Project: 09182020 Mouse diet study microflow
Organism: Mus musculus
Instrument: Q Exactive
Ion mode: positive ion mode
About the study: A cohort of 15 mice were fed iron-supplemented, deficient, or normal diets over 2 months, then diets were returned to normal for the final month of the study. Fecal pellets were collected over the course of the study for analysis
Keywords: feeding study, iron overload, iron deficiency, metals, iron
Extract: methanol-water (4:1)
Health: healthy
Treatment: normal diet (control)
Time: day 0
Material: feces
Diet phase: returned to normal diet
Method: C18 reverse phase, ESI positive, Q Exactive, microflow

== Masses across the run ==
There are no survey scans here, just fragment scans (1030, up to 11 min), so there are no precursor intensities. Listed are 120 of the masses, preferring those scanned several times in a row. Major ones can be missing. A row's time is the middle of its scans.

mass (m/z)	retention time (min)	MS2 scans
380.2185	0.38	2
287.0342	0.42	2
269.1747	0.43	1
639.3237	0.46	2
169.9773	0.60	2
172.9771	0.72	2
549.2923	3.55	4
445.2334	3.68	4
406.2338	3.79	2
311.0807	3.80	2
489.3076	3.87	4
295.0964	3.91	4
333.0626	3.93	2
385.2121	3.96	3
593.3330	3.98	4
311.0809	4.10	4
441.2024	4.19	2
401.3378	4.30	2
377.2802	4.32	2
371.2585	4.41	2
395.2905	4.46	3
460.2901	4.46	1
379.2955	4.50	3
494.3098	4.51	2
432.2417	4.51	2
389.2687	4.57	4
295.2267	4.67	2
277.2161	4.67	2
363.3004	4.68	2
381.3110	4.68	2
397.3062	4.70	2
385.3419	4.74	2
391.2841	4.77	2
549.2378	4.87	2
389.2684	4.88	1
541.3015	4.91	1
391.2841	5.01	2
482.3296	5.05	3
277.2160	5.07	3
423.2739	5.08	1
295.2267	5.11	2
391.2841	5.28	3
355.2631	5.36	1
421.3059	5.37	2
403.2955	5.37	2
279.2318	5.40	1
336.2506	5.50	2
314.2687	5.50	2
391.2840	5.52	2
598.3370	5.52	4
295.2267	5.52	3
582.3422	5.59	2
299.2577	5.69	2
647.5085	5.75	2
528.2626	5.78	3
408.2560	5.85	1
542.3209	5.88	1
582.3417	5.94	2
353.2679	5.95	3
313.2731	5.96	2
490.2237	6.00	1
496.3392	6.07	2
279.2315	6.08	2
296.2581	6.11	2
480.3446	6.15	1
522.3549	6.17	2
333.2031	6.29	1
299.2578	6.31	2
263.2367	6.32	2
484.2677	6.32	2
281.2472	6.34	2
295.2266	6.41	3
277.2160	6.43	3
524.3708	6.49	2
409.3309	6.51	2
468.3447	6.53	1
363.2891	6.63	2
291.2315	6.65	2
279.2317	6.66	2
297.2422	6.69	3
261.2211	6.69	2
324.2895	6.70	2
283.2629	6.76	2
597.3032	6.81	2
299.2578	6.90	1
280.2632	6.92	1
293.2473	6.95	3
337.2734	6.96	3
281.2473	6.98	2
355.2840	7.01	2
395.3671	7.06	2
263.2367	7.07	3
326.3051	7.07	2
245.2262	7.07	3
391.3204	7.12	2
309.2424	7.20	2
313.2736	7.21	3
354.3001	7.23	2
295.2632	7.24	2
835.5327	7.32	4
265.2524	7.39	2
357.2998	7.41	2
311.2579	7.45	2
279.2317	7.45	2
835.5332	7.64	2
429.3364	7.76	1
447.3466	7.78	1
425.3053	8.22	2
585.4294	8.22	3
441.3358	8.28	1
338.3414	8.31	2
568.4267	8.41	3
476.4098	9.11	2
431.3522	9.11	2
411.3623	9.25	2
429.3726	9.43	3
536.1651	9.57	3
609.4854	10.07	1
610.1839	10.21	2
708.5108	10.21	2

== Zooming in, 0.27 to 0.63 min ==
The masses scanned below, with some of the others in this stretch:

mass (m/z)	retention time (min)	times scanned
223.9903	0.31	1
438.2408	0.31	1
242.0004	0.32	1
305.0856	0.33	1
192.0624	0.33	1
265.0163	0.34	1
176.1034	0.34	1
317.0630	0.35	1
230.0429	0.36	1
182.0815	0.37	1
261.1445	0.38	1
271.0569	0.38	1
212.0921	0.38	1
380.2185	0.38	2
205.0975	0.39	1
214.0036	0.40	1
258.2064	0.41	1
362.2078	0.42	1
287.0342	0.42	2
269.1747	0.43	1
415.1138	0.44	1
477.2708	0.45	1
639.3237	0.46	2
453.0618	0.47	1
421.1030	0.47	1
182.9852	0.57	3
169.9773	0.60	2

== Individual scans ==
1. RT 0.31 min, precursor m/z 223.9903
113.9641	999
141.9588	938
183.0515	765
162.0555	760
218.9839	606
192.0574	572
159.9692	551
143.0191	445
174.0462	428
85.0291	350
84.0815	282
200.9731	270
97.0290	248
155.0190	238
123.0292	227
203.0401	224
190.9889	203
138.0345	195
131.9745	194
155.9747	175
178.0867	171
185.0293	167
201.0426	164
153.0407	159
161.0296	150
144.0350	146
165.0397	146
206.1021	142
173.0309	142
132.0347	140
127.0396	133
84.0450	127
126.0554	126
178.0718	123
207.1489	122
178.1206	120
Losses from the precursor: SO3 to 144.0350.

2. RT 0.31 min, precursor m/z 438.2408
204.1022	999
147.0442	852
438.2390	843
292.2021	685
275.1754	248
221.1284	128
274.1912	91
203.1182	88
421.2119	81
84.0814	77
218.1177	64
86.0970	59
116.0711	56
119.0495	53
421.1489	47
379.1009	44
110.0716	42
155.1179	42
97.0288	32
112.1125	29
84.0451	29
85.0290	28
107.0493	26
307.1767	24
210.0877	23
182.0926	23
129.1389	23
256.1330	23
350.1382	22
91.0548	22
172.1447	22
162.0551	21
[M+H]+ of C25H31N3O4; best candidate, uncertain: Dicoumaroyl Spermidine, O=C(C=Cc1ccc(O)cc1)NCCCCNCCCNC(=O)C=Cc1ccc(O)cc1.
Peak formulas, by exact mass:
m/z 84.0814 C5H10N+
m/z 86.0970 C5H12N+
m/z 110.0716 C5H8N3+
m/z 116.0711 C5H10NO2+
m/z 119.0495 C8H7O+
m/z 147.0442 C9H7O2+
m/z 155.1179 C8H15N2O+
m/z 203.1182 C12H15N2O+
m/z 204.1022 C12H14NO2+
m/z 218.1177 C13H16NO2+
m/z 221.1284 C12H17N2O2+
m/z 274.1912 C16H24N3O+
m/z 275.1754 C16H23N2O2+
m/z 292.2021 C16H26N3O2+
m/z 421.2119 C25H29N2O4+
m/z 438.2390 C25H32N3O4+ precursor
Chance of each structure for C25H31N3O4 [M+H]+:
Dicoumaroyl Spermidine, O=C(C=Cc1ccc(O)cc1)NCCCCNCCCNC(=O)C=Cc1ccc(O)cc1 0.51
O=C1CC(c2ccc(O)cc2)NCCCN(C(=O)C=Cc2ccc(O)cc2)CCCCN1 0.09
O=C1CC(c2ccc(O)cc2)NCCCCN(C(=O)C=Cc2ccc(O)cc2)CCCN1 (in silico) 0.03
other 0.37

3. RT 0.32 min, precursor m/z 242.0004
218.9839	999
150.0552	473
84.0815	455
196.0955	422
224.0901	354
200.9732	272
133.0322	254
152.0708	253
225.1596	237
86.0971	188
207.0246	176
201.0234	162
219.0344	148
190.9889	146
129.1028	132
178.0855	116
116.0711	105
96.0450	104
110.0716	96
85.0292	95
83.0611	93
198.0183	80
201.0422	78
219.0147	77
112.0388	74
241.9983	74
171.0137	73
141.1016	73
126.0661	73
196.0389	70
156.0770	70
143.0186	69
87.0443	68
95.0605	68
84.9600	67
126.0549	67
Unassigned.

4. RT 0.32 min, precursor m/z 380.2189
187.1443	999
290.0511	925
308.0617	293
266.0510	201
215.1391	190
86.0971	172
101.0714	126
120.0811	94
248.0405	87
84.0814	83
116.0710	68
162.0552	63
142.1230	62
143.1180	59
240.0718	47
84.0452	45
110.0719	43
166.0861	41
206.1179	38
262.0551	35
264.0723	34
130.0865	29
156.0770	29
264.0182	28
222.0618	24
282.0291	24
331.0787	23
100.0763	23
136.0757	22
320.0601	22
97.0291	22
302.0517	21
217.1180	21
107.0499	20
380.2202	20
Best ion formula, uncertain: C19H30N3O5+. A better scan would help confirm this.
Peak formulas, by exact mass:
m/z 84.0452 C4H6NO+
m/z 84.0814 C5H10N+
m/z 86.0971 C5H12N+
m/z 101.0714 C4H9N2O+
m/z 110.0719 C5H8N3+
m/z 116.0710 C5H10NO2+
m/z 120.0811 C8H10N+
m/z 142.1230 C8H16NO+
m/z 143.1180 C7H15N2O+
m/z 162.0552 C9H8NO2+
m/z 166.0861 C9H12NO2+
m/z 187.1443 C9H19N2O2+
m/z 215.1391 C10H19N2O3+
m/z 380.2202 C19H30N3O5+ precursor
Chance of each structure for C19H29N3O5 [M+H]+:
Thr-Ile-Phe, CCC(C)C(NC(=O)C(N)C(C)O)C(=O)NC(Cc1ccccc1)C(=O)O 0.28
Thr-Leu-Phe, CC(C)CC(NC(=O)C(N)C(C)O)C(=O)NC(Cc1ccccc1)C(=O)O 0.04
other 0.68

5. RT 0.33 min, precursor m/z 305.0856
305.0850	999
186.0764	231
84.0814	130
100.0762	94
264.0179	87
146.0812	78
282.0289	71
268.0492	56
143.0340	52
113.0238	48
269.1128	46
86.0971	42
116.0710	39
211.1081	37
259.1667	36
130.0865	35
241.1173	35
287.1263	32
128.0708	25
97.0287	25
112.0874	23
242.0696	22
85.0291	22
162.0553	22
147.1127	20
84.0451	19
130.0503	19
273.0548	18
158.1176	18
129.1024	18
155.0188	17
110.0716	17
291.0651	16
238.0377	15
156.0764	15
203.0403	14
Best ion formula, uncertain: C11H14N4NaO5+. This spectrum alone may not be enough to confirm it.
Peak formulas, by exact mass:
m/z 84.0451 C4H6NO+
m/z 84.0814 C5H10N+
m/z 85.0291 C4H5O2+
m/z 86.0971 C5H12N+
m/z 97.0287 C5H5O2+
m/z 100.0762 C5H10NO+
m/z 110.0716 C5H8N3+
m/z 112.0874 C5H10N3+
m/z 113.0238 C5H5O3+
m/z 116.0710 C5H10NO2+
m/z 128.0708 C6H10NO2+
m/z 130.0503 C5H8NO3+
m/z 130.0865 C6H12NO2+
m/z 146.0812 C6H12NO3+
m/z 156.0764 C6H10N3O2+
m/z 162.0553 C9H8NO2+
m/z 186.0764 C8H12NO4+
m/z 305.0850 C11H14N4NaO5+ precursor

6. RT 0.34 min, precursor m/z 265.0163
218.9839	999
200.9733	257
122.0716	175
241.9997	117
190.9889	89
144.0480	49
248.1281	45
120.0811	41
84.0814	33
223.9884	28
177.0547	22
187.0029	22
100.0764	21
Reads as metal adduct ion.

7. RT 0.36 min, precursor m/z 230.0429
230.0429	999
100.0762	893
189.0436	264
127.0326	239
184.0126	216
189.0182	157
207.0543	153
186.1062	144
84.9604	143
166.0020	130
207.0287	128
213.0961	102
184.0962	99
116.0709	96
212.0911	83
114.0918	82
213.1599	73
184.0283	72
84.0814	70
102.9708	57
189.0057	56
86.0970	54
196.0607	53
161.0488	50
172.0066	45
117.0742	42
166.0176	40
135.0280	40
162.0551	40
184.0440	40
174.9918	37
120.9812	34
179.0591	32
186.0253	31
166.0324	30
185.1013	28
Fragments with one fitting formula: 116.0709 C5H10NO2+.

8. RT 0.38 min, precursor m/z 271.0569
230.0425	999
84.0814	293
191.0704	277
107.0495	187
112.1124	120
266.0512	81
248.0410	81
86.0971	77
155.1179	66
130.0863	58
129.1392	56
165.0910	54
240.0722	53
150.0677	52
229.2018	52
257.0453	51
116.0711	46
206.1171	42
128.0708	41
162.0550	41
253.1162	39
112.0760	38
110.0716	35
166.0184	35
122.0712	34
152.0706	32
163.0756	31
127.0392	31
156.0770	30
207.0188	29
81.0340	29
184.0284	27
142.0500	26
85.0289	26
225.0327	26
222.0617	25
Fragments with one fitting formula: 107.0495 C7H7O+.

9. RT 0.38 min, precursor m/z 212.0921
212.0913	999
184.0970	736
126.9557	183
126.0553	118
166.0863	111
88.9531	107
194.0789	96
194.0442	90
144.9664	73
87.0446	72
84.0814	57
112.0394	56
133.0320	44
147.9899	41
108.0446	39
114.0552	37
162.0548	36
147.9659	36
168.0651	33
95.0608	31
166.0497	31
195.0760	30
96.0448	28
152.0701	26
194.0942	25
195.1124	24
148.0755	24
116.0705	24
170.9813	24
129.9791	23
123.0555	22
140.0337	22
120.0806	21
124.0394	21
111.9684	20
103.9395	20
Best ion formula, uncertain: C10H14NO4+.
Peak formulas, by exact mass:
m/z 84.0814 C5H10N+
m/z 87.0446 C4H7O2+
m/z 108.0446 C6H6NO+
m/z 112.0394 C5H6NO2+
m/z 114.0552 C5H8NO2+
m/z 126.0553 C6H8NO2+
m/z 162.0548 C9H8NO2+
m/z 166.0497 C8H8NO3+
m/z 166.0863 C9H12NO2+
m/z 168.0651 C8H10NO3+
m/z 184.0970 C9H14NO3+
m/z 212.0913 C10H14NO4+ precursor

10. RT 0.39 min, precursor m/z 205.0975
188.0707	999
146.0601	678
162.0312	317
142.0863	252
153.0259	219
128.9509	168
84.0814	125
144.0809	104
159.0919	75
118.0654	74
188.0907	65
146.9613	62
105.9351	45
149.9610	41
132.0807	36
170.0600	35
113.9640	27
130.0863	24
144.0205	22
Likely formula C11H12N2O2 ([M+H]+, ion C11H13N2O2+).
Peak formulas, by exact mass:
m/z 84.0814 C5H10N+
m/z 118.0654 C8H8N+
m/z 144.0809 C10H10N+
m/z 146.0601 C9H8NO+
m/z 159.0919 C10H11N2+
m/z 188.0707 C11H10NO2+
Chance of each structure for C11H12N2O2 [M+H]+:
Tryptophan, NC(Cc1c[nH]c2ccccc12)C(=O)O 0.28
2-(1H-indol-3-ylmethylamino)acetic acid, O=C(O)CNCc1c[nH]c2ccccc12 0.09
other 0.63

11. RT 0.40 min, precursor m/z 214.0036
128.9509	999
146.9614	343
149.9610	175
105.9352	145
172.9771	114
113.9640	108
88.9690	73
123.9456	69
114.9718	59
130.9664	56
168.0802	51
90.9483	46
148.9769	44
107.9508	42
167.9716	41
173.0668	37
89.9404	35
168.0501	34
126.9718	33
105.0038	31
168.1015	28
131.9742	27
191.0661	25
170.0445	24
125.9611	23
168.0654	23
Reads as inorganic or metal-containing ion.

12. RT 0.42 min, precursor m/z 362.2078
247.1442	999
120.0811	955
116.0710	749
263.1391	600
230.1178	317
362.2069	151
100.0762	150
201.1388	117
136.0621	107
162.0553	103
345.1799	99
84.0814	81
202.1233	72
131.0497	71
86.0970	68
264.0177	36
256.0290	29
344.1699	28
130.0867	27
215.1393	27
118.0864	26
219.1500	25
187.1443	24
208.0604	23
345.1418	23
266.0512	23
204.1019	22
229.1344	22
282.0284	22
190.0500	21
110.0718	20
Tentatively Val-Phe-Pro, CC(C)C(N)C(=O)NC(Cc1ccccc1)C(=O)N1CCCC1C(=O)O or a related isomer (C19H27N3O4, [M+H]+). Class: Carboxylic acids and derivatives.
Peak formulas, by exact mass:
m/z 84.0814 C5H10N+
m/z 86.0970 C5H12N+
m/z 100.0762 C5H10NO+
m/z 116.0710 C5H10NO2+
m/z 120.0811 C8H10N+
m/z 131.0497 C9H7O+
m/z 162.0553 C9H8NO2+
m/z 201.1388 C13H17N2+
m/z 202.1233 C13H16NO+
m/z 230.1178 C14H16NO2+
m/z 247.1442 C14H19N2O2+
m/z 263.1391 C14H19N2O3+
m/z 362.2069 C19H28N3O4+ precursor

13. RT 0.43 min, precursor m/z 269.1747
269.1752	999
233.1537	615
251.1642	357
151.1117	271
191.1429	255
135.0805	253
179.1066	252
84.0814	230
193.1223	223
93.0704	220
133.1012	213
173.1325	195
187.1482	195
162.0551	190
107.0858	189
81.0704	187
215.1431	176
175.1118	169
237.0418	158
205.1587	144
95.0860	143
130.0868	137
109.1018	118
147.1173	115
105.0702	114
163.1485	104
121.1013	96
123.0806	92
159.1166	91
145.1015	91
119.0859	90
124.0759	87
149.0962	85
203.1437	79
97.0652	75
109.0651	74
Losses from the precursor: H2O to 251.1642, 2 H2O to 233.1537, 3 H2O to 215.1431, CH2O2 + H2O to 205.1587. Fragments with one fitting formula: 163.1485 C12H19+, 151.1117 C10H15O+, 149.0962 C10H13O+, 147.1173 C11H15+, 135.0805 C9H11O+, 133.1012 C10H13+, 123.0806 C8H11O+, 119.0859 C9H11+, 109.1018 C8H13+, 109.0651 C7H9O+, 107.0858 C8H11+, 105.0702 C8H9+, 97.0652 C6H9O+, 95.0860 C7H11+, 93.0704 C7H9+, 84.0814 C5H10N+, 81.0704 C6H9+.

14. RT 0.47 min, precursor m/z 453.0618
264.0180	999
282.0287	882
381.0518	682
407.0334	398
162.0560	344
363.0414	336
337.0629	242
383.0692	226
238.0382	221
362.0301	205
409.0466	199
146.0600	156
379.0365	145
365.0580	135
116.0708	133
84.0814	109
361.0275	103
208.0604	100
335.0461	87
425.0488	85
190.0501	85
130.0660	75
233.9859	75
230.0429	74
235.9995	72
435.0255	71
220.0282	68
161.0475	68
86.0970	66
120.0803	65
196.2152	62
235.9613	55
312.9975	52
Fragments with one fitting formula: 146.0600 C9H8NO+, 130.0660 C9H8N+, 116.0708 C5H10NO2+, 86.0970 C5H12N+, 84.0814 C5H10N+.

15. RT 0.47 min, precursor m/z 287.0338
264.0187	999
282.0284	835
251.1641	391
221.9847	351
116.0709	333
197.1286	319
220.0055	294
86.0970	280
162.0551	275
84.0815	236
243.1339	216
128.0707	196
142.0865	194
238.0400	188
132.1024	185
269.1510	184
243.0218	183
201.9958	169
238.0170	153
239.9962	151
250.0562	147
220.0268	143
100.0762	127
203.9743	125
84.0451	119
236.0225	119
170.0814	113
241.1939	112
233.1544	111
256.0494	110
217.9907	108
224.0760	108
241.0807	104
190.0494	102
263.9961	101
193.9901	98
Fragments with one fitting formula: 128.0707 C6H10NO2+, 86.0970 C5H12N+, 84.0815 C5H10N+, 84.0451 C4H6NO+.

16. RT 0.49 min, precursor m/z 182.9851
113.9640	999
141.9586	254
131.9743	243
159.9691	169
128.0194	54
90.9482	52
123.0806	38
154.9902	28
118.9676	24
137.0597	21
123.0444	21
Reads as inorganic or metal-containing ion.

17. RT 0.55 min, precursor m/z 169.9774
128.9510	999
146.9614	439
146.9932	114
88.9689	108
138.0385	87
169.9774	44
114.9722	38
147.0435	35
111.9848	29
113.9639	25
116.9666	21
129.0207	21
Reads as inorganic or metal-containing ion.

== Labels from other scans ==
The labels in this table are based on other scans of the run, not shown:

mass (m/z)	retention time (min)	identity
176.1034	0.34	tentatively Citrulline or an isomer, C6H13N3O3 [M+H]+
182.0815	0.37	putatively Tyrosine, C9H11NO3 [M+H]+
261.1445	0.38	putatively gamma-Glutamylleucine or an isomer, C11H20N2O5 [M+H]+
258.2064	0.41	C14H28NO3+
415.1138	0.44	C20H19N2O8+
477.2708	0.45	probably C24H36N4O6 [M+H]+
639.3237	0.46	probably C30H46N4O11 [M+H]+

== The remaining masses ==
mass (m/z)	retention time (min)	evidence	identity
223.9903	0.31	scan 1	unassigned
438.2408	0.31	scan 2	tentatively Dicoumaroyl Spermidine, C25H31N3O4 [M+H]+
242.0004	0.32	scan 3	unassigned
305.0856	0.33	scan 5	tentatively C11H14N4NaO5+
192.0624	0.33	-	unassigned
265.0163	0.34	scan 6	probably a metal adduct ion
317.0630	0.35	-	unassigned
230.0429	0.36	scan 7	unassigned
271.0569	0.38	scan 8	unassigned
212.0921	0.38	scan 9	tentatively C10H14NO4+
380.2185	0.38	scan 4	tentatively C19H30N3O5+
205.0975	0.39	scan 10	probably C11H12N2O2 [M+H]+
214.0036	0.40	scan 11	probably an inorganic or metal-containing ion
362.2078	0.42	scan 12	tentatively Val-Phe-Pro or an isomer, C19H27N3O4 [M+H]+
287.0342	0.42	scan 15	unassigned
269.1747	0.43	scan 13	unassigned
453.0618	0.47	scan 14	unassigned
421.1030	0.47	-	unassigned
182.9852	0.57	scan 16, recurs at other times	probably an inorganic or metal-containing ion (perhaps background, or a peak's tail)
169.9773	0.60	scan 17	probably an inorganic or metal-containing ion